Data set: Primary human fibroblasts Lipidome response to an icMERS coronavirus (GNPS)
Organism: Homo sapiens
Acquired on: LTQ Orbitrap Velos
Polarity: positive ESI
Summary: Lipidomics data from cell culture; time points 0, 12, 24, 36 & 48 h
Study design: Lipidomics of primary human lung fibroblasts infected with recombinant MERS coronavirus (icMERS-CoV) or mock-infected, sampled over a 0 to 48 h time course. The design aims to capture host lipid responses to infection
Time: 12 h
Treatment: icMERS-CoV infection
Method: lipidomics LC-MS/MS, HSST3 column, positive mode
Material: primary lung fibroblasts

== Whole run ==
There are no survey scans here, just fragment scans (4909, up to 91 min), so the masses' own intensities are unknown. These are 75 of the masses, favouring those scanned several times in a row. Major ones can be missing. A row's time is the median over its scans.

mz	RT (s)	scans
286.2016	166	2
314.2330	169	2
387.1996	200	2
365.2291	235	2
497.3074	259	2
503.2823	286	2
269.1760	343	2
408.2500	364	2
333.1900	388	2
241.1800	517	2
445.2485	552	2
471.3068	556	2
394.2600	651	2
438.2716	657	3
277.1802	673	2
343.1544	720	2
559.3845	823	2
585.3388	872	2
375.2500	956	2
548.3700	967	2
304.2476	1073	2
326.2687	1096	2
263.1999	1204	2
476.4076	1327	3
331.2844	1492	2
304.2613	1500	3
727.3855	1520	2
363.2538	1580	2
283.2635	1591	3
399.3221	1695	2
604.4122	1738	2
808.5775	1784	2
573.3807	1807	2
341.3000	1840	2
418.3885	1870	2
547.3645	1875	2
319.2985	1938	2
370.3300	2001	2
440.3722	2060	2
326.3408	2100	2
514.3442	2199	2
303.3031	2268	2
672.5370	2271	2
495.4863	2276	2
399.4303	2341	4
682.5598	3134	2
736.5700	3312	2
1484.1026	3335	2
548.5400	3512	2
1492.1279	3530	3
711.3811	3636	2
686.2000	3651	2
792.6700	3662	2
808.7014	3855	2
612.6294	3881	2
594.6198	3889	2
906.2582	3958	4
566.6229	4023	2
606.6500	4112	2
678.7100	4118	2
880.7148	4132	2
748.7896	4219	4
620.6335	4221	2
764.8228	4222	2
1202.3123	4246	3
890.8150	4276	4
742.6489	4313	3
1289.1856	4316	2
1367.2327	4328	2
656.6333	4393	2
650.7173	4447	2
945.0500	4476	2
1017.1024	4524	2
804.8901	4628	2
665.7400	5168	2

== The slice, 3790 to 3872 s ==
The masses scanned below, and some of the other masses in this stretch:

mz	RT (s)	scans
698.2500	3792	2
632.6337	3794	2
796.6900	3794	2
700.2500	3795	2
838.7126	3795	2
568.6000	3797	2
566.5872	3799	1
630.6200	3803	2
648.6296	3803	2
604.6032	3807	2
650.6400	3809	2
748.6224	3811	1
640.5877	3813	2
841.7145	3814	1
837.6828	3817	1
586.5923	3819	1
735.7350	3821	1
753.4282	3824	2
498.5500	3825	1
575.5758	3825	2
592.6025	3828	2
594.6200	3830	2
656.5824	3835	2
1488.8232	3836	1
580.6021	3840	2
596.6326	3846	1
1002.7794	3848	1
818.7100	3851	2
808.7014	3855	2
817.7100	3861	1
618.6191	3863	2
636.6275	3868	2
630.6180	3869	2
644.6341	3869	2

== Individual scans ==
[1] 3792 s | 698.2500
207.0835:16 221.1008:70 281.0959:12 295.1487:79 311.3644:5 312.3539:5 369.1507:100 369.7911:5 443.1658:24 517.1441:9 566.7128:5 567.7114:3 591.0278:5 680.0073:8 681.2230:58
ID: Reads as siloxane background ion. A better scan would help confirm this. Estimated probability 0.93.

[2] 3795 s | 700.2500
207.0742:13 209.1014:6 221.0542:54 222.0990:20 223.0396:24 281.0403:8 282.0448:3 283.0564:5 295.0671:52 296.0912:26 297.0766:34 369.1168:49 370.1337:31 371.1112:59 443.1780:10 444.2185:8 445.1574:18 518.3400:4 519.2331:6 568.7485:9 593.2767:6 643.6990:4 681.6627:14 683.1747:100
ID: Reads as siloxane background ion. A better scan would help confirm this. Estimated probability 0.93.

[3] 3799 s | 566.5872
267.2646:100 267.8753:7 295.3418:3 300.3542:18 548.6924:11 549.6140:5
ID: Composition C37H76NO2+; not identified further. A better scan would help confirm this. Some main peaks are unassigned, so the spectrum may be mixed.

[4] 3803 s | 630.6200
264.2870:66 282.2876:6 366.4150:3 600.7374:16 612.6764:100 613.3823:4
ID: Composition C42H80NO2+; not identified further. A better scan would help confirm this. Some main peaks are unassigned, so the spectrum may be mixed.

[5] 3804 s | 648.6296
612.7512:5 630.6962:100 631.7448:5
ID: Composition C42H82NO3+; not identified further. A better scan would help confirm this. Some main peaks are unassigned, so the spectrum may be mixed.

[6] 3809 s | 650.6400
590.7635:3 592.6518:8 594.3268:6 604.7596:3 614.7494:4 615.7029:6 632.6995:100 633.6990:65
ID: Ion formula probably C42H84NO3+. Some main peaks are unassigned, so the spectrum may be mixed.

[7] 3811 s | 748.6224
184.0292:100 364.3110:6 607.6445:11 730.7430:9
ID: Ion formula probably C42H87NO7P+. Estimated probability 0.85. Class: Glycerophospholipids.

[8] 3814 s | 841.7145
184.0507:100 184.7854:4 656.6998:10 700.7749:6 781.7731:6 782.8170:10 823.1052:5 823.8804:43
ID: [M+H]+ of SM 44:2;O2, C49H97N2O6P. A better scan would help confirm this. Estimated probability 0.92.

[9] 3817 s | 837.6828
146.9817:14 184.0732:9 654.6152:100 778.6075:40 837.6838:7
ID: Probably SM 42:1;O2, C47H95N2O6P, as [M+Na]+. Estimated probability 0.83.
Annotated peaks:
146.9817 = C2H5NaO4P+
778.6075 = C44H86NNaO6P+ loss of C3H9N
837.6838 = C47H95N2NaO6P+ (precursor)

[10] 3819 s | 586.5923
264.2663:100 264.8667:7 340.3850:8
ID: C40H76NO+; most likely C40H79NO3 as [M+H-2H2O]+. No structure assigned. A better scan would help confirm this. Estimated probability 0.79.
Annotated peaks:
264.2663 = C18H34N+

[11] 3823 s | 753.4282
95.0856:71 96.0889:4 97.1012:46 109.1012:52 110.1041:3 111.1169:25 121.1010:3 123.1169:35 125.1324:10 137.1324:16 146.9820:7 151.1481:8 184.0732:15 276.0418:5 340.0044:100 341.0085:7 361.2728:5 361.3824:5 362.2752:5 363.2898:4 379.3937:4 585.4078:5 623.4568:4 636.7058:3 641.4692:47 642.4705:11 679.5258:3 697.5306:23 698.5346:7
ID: Small ions: 151.1481 C11H19+, 137.1324 C10H17+, 125.1324 C9H17+, 123.1169 C9H15+, 111.1169 C8H15+, 109.1012 C8H13+, 97.1012 C7H13+, 95.0856 C7H11+.

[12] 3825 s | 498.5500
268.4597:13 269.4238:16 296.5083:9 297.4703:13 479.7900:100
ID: Reads as inorganic or metal-containing ion. A better scan would help confirm this. Estimated probability 0.77.

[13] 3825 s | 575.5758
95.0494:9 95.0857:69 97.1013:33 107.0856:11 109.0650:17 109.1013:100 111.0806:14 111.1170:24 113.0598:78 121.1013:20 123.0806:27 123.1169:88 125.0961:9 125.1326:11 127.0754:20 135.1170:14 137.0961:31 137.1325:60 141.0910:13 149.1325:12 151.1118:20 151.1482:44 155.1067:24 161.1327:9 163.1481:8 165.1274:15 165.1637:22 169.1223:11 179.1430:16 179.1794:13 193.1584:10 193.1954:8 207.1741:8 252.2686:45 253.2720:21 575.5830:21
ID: Ion formula probably C39H75O2+. Estimated probability 0.56.
Annotated peaks:
95.0494 = C6H7O+
95.0857 = C7H11+
97.1013 = C7H13+
107.0856 = C8H11+
109.0650 = C7H9O+
109.1013 = C8H13+
111.0806 = C7H11O+
111.1170 = C8H15+
113.0598 = C6H9O2+
121.1013 = C9H13+
123.0806 = C8H11O+
123.1169 = C9H15+
125.0961 = C8H13O+
125.1326 = C9H17+
127.0754 = C7H11O2+
135.1170 = C10H15+
137.0961 = C9H13O+
137.1325 = C10H17+
141.0910 = C8H13O2+
149.1325 = C11H17+
151.1118 = C10H15O+
151.1482 = C11H19+
155.1067 = C9H15O2+
161.1327 = C12H17+
163.1481 = C12H19+
165.1274 = C11H17O+
165.1637 = C12H21+
169.1223 = C10H17O2+
179.1430 = C12H19O+
179.1794 = C13H23+
193.1584 = C13H21O+
193.1954 = C14H25+
207.1741 = C14H23O+

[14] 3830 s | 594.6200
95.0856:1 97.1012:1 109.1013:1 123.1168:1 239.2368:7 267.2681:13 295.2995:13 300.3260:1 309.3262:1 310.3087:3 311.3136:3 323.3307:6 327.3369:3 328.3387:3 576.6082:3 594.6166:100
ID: Neutral losses: H2O to 576.6082. Candidate ion formulas, none certain: C39H80NO2+ 0.81. The first would be C39H79NO2 as [M+H]+. If C39H80NO2+: fragments: 576.6082 C39H78NO+, 323.3307 C22H43O+, 310.3087 C20H40NO+, 300.3260 C19H42NO+, 295.2995 C20H39O+, 267.2681 C18H35O+, 239.2368 C16H31O+, 123.1168 C9H15+, 109.1013 C8H13+, 97.1012 C7H13+, 95.0856 C7H11+.

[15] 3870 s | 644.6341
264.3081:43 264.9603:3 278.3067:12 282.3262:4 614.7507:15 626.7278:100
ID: Reads as inorganic or metal-containing ion. Estimated probability 0.80.

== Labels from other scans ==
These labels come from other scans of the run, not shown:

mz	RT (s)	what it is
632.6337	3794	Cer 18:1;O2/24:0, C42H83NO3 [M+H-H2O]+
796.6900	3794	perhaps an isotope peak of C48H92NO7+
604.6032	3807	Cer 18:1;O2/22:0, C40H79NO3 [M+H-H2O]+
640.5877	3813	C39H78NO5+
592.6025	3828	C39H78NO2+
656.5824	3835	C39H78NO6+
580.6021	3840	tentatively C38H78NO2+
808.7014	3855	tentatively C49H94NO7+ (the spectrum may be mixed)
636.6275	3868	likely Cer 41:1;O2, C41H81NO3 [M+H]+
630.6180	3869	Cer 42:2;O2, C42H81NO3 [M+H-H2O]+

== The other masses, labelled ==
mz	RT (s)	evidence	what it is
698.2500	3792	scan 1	probably a siloxane background ion
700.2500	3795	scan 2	probably a siloxane background ion
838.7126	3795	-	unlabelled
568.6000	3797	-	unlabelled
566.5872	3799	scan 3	probably C37H76NO2+ (the spectrum may be mixed)
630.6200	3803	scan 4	probably C42H80NO2+ (the spectrum may be mixed)
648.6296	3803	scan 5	probably C42H82NO3+ (the spectrum may be mixed)
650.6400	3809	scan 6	tentatively C42H84NO3+ (the spectrum may be mixed)
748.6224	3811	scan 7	tentatively C42H87NO7P+
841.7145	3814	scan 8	likely SM 44:2;O2, C49H97N2O6P [M+H]+
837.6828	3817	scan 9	likely SM 42:1;O2, C47H95N2O6P [M+Na]+
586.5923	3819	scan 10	probably C40H79NO3 [M+H-2H2O]+
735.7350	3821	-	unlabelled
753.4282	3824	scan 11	unlabelled
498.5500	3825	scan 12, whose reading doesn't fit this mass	unlabelled
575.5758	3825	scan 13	tentatively C39H75O2+
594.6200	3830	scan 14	unlabelled
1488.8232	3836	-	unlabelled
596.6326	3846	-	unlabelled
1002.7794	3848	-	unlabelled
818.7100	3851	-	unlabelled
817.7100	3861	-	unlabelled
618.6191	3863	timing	probably [M+H-H2O]+ of the molecule that gives 636.6275 (likely Cer 41:1;O2)
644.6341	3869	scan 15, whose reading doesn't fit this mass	unlabelled

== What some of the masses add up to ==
- At 3868 s, 2 masses probably come from one molecule, likely Cer 41:1;O2 (C41H81NO3): 636.6275 [M+H]+ and 618.6191 [M+H-H2O]+.